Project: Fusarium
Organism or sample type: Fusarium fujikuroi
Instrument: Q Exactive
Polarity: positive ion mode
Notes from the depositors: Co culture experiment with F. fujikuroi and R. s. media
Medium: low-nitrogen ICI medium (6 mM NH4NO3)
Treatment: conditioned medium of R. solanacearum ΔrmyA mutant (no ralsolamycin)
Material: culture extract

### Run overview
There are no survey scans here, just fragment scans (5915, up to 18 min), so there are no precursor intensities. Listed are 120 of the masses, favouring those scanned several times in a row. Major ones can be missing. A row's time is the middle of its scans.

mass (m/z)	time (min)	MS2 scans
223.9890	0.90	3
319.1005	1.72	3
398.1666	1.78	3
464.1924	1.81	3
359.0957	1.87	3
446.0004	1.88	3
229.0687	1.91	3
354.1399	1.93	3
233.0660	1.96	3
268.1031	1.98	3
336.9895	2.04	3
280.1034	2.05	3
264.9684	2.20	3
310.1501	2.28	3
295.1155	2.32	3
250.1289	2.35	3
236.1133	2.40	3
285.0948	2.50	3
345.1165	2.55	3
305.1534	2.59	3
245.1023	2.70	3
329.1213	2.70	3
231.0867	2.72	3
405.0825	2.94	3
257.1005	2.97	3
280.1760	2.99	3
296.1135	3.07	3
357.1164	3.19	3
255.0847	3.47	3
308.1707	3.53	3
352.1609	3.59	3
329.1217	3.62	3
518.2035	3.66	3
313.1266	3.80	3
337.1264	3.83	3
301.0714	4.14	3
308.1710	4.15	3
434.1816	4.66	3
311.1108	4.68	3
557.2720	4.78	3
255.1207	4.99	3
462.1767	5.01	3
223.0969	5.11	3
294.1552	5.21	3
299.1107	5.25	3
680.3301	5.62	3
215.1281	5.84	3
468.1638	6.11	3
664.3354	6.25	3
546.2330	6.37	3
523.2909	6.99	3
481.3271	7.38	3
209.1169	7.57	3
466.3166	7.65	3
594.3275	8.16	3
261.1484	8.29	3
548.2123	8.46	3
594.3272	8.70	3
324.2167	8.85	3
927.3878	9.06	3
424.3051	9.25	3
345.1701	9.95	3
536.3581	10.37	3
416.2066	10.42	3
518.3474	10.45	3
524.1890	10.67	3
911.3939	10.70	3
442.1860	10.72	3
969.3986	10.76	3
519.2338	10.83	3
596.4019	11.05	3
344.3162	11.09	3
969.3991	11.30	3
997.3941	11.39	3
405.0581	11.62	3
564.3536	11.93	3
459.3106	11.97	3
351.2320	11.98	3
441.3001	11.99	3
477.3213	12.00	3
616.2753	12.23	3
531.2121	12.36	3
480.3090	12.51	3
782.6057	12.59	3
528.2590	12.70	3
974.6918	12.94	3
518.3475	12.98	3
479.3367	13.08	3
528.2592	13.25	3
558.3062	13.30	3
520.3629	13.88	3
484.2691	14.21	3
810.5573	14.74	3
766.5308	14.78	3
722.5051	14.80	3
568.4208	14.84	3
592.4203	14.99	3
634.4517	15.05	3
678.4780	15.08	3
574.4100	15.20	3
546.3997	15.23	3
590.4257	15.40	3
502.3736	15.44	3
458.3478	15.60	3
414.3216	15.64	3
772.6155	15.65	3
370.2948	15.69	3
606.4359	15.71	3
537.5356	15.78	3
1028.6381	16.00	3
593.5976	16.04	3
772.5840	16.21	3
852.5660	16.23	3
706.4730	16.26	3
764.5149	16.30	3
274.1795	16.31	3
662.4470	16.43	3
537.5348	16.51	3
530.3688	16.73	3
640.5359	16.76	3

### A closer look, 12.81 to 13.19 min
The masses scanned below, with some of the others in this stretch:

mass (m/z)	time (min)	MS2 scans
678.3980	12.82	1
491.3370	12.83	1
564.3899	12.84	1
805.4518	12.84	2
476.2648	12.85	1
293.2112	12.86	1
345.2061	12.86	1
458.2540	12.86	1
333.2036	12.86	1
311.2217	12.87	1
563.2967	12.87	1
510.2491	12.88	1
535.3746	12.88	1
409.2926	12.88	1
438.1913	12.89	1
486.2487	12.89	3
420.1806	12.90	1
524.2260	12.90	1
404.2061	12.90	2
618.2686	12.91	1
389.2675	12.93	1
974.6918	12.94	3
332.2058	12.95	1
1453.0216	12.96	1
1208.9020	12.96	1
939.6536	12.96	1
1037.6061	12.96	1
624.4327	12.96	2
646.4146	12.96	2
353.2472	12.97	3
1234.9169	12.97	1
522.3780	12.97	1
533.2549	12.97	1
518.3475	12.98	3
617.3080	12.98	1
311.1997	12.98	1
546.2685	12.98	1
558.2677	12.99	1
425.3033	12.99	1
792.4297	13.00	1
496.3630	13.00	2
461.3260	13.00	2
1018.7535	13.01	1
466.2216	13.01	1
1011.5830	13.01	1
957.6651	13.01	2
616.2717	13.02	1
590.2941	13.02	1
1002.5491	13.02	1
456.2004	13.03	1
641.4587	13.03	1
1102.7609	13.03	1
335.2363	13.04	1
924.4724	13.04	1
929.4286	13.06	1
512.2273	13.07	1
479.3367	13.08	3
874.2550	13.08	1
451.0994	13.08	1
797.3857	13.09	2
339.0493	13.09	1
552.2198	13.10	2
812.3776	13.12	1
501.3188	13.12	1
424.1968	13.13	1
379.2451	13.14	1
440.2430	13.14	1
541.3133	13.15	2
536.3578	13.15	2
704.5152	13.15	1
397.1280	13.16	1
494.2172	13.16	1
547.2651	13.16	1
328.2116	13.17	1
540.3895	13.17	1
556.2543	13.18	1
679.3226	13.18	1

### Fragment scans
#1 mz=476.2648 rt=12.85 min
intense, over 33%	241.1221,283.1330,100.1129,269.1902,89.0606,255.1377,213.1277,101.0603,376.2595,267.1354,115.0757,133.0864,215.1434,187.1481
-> Best ion formula, uncertain: C26H38NO7+. Estimated probability 0.65.

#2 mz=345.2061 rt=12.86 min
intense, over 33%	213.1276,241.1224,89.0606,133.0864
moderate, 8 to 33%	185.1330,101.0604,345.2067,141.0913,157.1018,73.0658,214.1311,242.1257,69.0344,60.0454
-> Ion formula C21H29O4+; adduct and structure open. Estimated probability 0.92.

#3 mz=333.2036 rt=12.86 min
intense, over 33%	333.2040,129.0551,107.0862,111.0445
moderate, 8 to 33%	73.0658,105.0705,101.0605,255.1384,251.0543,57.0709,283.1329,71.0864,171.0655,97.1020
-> Best ion formula, uncertain: C18H30NaO4+. This ion alone may not settle the call. Estimated probability 0.62.

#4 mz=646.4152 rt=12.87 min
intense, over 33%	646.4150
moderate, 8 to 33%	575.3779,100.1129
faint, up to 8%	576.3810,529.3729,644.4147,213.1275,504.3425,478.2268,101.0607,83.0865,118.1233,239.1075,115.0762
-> Small ions: 118.1233 C6H16NO+, 115.0762 C6H11O2+, 101.0607 C5H9O2+, 100.1129 C6H14N+, 83.0865 C6H11+. No confident formula. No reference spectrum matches.

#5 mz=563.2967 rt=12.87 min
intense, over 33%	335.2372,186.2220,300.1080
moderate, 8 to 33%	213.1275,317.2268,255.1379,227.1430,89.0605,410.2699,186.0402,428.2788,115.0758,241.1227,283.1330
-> Small ions: 115.0758 C6H11O2+, 89.0605 C4H9O2+. Commonly read as 89.0605 (polyethylene glycol unit), though other structures fit. Candidate ion formulas, none certain: C29H43N2O9+, score 0.14. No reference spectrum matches.

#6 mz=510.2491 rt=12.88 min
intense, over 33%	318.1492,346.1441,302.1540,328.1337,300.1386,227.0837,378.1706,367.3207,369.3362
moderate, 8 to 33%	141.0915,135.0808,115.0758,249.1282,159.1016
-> Small ions: 141.0915 C8H13O2+, 135.0808 C9H11O+, 115.0758 C6H11O2+. No confident formula. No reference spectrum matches.

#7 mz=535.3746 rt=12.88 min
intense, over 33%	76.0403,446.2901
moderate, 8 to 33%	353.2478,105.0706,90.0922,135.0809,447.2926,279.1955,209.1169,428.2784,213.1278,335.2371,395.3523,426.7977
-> Best ion formula, uncertain: C30H51N2O6+. Estimated probability 0.53.

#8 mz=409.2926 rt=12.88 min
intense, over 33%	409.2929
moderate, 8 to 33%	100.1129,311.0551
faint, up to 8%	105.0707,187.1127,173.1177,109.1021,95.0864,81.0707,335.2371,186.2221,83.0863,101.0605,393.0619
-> Small ions: 173.1177 C9H17O3+, 109.1021 C8H13+, 105.0707 C8H9+, 100.1129 C6H14N+, 95.0864 C7H11+. No confident formula. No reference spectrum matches.

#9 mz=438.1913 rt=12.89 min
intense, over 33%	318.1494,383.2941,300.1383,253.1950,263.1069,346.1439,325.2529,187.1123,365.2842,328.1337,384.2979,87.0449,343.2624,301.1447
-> Best ion formula, uncertain: C25H28NO6+. Estimated probability 0.63.

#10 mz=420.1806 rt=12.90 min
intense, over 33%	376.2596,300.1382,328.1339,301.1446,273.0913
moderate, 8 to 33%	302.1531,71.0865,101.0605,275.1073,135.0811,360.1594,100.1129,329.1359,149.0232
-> Likely formula C25H25NO5 ([M+H]+, ion C25H26NO5+). Estimated probability 0.90.

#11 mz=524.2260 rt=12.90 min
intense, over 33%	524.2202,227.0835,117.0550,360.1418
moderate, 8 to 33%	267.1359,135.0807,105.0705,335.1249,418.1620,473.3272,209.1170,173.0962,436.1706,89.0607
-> Small ions: 135.0807 C9H11O+, 117.0550 C5H9O3+, 105.0705 C8H9+, 89.0607 C4H9O2+. Commonly read as 89.0607 (polyethylene glycol unit), though other structures fit. No confident formula. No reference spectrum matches.

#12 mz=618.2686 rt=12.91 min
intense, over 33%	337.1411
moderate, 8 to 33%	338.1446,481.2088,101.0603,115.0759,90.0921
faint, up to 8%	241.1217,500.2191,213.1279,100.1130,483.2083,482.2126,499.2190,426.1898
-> Small ions: 115.0759 C6H11O2+, 101.0603 C5H9O2+, 100.1130 C6H14N+, 90.0921 C4H12NO+. No confident formula. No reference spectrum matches.

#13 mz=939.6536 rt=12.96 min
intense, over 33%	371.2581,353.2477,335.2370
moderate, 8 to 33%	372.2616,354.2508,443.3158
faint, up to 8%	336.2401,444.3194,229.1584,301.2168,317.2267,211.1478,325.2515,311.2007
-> Best ion formula, uncertain: C56H91O11+. This ion alone may not settle the call. Estimated probability 0.82.

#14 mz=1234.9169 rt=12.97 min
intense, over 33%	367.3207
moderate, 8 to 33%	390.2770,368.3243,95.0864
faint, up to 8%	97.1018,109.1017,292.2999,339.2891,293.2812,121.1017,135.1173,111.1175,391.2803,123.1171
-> Small ions: 109.1017 C8H13+, 97.1018 C7H13+, 95.0864 C7H11+. No confident formula. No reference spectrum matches.

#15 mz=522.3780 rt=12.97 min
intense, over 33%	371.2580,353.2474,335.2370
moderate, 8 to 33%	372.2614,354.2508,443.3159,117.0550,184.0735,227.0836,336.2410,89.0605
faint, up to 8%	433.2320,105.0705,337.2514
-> Best ion formula, uncertain: C30H52NO6+. Much of the strong signal is not assigned to this ion.

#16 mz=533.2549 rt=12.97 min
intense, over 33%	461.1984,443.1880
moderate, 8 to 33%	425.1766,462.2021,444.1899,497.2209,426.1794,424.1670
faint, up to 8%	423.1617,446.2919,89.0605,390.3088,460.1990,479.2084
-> Small ions: 89.0605 C4H9O2+. No confident formula. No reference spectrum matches.

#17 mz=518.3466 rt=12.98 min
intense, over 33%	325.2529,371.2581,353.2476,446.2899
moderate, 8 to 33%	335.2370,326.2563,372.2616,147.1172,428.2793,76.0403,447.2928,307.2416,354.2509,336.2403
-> Best ion formula, uncertain: C30H48NO6+. This ion alone may not settle the call. Estimated probability 0.68.

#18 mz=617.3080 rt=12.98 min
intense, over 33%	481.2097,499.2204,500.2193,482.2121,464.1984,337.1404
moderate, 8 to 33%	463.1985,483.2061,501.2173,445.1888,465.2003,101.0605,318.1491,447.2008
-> Small ions: 101.0605 C5H9O2+. No confident formula. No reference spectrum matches.

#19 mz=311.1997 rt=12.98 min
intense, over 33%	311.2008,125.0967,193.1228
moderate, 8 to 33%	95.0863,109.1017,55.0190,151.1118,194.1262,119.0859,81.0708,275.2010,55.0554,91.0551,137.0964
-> Small ions: 125.0967 C8H13O+, 119.0859 C9H11+, 109.1017 C8H13+, 95.0863 C7H11+, 81.0708 C6H9+. Candidate ion formulas, none certain: C21H27O2+, score 0.76. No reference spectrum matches.

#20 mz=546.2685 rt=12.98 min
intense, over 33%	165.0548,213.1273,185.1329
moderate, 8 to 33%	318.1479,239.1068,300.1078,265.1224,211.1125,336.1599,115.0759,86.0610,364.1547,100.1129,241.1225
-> Likely formula C29H39NO9 ([M+H]+, ion C29H40NO9+). Estimated probability 0.85.

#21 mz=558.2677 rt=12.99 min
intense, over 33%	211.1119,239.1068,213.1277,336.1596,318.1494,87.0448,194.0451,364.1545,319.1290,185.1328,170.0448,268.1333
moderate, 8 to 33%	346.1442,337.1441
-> Small ions: 87.0448 C4H7O2+. No confident formula. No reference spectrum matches.

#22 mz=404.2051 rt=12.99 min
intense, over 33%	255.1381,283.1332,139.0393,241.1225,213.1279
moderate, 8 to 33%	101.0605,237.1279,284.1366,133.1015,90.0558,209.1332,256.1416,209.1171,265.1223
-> Likely formula C22H29NO6 ([M+H]+, ion C22H30NO6+). Estimated probability 0.81.

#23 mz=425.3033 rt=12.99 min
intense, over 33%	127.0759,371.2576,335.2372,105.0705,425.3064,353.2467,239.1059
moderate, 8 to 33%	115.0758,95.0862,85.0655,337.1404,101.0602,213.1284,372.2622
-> Small ions: 127.0759 C7H11O2+, 115.0758 C6H11O2+, 105.0705 C8H9+, 95.0862 C7H11+, 85.0655 C5H9O+. No confident formula. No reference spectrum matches.

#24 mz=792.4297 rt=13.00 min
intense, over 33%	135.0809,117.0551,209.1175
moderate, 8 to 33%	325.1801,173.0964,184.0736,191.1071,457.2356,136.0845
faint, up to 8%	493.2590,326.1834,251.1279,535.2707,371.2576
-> Small ions: 135.0809 C9H11O+, 117.0551 C5H9O3+. No confident formula. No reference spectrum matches.

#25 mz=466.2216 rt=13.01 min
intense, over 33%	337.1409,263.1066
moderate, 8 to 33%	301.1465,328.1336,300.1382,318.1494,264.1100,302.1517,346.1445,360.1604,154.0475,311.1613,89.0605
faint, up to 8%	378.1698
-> Best ion formula, uncertain: C27H32NO6+. This ion alone may not settle the call. Estimated probability 0.51.

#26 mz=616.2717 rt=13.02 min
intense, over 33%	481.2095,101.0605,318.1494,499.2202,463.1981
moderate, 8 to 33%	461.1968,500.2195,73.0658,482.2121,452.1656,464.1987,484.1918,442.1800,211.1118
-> Small ions: 101.0605 C5H9O2+, 73.0658 C4H9O+. No confident formula. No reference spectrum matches.

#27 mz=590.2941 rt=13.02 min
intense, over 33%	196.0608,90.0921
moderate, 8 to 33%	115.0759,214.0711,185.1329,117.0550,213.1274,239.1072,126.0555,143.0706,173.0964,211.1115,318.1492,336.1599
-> Small ions: 143.0706 C7H11O3+, 126.0555 C6H8NO2+, 117.0550 C5H9O3+, 115.0759 C6H11O2+, 90.0921 C4H12NO+. Candidate ion formulas, none certain: C31H44NO10+, score 0.20. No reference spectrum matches.

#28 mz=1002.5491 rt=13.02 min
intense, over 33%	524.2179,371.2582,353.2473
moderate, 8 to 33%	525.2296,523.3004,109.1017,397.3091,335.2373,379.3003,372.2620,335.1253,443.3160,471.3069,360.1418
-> Small ions: 109.1017 C8H13+. No confident formula. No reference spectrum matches.

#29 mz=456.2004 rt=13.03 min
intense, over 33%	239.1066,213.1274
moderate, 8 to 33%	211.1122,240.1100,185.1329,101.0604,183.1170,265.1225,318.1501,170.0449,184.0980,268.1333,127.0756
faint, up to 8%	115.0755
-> Best ion formula, uncertain: C25H30NO7+. Estimated probability 0.53.

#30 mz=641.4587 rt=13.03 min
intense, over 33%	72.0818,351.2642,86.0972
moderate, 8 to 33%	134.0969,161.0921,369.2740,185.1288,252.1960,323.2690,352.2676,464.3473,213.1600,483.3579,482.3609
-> Likely formula C32H57N5O7 ([M+NH4]+, ion C32H61N6O7+). Estimated probability 0.93.
Chance of each structure for C32H57N5O7 [M+NH4]+:
  emericellamide F, CCCCCCCCC(C)C1CC(=O)NCC(=O)NC(C(C)C)C(=O)NC(CC(C)C)C(=O)NC(C)C(=O)NC(C)C(=O)O1, p=7%
  emericellamide E, CCCCCCCCCC1OC(=O)C(C)NC(=O)C(C)NC(=O)C(CC(C)C)NC(=O)C(C(C)C)NC(=O)CNC(=O)C1C, p=3%
  not listed, p=90%

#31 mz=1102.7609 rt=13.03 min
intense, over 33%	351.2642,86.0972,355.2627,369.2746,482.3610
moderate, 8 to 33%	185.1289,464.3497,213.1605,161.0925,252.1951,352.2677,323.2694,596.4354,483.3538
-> Small ions: 161.0925 C6H13N2O3+, 86.0972 C5H12N+. Commonly read as 86.0972 (leucine or isoleucine immonium), though other structures fit. No confident formula. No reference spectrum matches.

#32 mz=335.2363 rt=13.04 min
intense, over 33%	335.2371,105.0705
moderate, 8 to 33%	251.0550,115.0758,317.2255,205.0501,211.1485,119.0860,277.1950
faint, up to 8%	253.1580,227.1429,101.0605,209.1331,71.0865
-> Best ion formula, uncertain: C24H31O+. Possibly formed in the source. Estimated probability 0.67.

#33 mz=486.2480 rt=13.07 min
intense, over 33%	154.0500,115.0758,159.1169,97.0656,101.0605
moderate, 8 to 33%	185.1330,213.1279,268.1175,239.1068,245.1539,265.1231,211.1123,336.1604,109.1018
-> Likely formula C27H35NO7 ([M+H]+, ion C27H36NO7+). Estimated probability 0.77.

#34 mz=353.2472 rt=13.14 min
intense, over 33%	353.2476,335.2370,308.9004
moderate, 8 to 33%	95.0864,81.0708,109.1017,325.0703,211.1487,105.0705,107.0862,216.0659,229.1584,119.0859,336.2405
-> Losses from the precursor: H2O to 335.2370. Best ion formula, uncertain: C24H33O2+. Possibly formed in the source. Estimated probability 0.67.

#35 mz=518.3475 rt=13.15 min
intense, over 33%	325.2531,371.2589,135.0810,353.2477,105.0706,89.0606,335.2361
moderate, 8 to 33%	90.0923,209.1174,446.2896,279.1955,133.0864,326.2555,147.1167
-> Best ion formula, uncertain: C30H48NO6+. This ion alone may not settle the call. Estimated probability 0.59.

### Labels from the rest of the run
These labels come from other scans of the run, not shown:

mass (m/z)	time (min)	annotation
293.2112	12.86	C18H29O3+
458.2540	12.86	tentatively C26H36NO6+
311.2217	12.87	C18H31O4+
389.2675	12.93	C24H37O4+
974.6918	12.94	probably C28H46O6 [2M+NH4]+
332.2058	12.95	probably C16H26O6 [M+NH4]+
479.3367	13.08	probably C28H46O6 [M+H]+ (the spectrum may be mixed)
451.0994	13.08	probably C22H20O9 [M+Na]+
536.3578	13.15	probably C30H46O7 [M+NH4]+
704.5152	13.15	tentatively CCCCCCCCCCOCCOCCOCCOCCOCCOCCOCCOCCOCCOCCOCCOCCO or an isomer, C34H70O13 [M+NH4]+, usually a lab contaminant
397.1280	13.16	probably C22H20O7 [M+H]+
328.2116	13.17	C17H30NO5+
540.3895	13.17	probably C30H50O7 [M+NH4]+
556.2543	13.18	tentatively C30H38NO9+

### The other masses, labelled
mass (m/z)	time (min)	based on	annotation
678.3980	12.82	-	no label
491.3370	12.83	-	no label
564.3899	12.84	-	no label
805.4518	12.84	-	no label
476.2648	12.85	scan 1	tentatively C26H38NO7+
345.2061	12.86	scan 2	C21H29O4+
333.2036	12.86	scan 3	tentatively C18H30NaO4+
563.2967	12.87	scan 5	no label
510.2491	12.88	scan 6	no label
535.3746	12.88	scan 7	tentatively C30H51N2O6+
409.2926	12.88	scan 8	no label
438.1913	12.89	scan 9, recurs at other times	tentatively C25H28NO6+ (perhaps background, or a peak's tail)
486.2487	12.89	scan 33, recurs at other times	probably C27H35NO7 [M+H]+ (perhaps background, or a peak's tail)
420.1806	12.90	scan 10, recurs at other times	probably C25H25NO5 [M+H]+ (perhaps background, or a peak's tail)
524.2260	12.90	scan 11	no label
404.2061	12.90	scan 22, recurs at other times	probably C22H29NO6 [M+H]+ (perhaps background, or a peak's tail)
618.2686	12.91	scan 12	no label
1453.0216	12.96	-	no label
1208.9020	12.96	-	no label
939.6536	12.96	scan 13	tentatively C56H91O11+
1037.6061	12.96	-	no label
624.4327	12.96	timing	probably [M+H]+ of the molecule that gives 641.4587 (C32H57N5O7)
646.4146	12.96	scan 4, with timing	probably [M+Na]+ of the molecule that gives 641.4587 (C32H57N5O7)
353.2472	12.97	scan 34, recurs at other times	tentatively C24H33O2+ (perhaps background, or a peak's tail)
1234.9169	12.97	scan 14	no label
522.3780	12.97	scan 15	tentatively C30H52NO6+ (the spectrum may be mixed)
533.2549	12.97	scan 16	no label
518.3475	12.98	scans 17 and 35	tentatively C30H48NO6+
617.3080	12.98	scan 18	no label
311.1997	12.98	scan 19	no label
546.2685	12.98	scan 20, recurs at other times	probably C29H39NO9 [M+H]+ (perhaps background, or a peak's tail)
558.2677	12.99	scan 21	no label
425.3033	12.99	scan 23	no label
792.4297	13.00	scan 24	no label
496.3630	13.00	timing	probably [M+NH4]+ of the molecule that gives 479.3367 (C28H46O6)
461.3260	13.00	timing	probably [M+H-H2O]+ of the molecule that gives 479.3367 (C28H46O6)
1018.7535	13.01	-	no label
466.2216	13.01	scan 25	tentatively C27H32NO6+
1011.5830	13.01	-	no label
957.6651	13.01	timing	probably [2M+H]+ of the molecule that gives 479.3367 (C28H46O6)
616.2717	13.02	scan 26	no label
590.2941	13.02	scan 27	no label
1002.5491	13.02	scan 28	no label
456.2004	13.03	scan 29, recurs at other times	tentatively C25H30NO7+ (perhaps background, or a peak's tail)
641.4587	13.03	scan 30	probably C32H57N5O7 [M+NH4]+
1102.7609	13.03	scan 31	no label
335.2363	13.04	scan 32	tentatively C24H31O+
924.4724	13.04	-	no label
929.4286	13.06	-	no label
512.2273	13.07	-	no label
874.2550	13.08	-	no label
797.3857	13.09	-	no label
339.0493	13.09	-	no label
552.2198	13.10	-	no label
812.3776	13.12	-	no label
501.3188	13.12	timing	probably [M+Na]+ of the molecule that gives 479.3367 (C28H46O6)
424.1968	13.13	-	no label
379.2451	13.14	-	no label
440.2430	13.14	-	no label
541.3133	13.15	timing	probably [M+Na]+ of the molecule that gives 536.3578 (C30H46O7)
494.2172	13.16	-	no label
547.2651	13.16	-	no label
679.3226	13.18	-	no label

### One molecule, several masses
- At 13.03 min, 3 masses probably come from one molecule, C32H57N5O7: 641.4587 [M+NH4]+, 624.4327 [M+H]+ and 646.4146 [M+Na]+.
- At 13.08 min, 5 masses probably come from one molecule, C28H46O6: 479.3367 [M+H]+, 501.3188 [M+Na]+, 496.3630 [M+NH4]+, 461.3260 [M+H-H2O]+ and 957.6651 [2M+H]+.
- At 13.15 min, 2 masses probably come from one molecule, C30H46O7: 536.3578 [M+NH4]+ and 541.3133 [M+Na]+.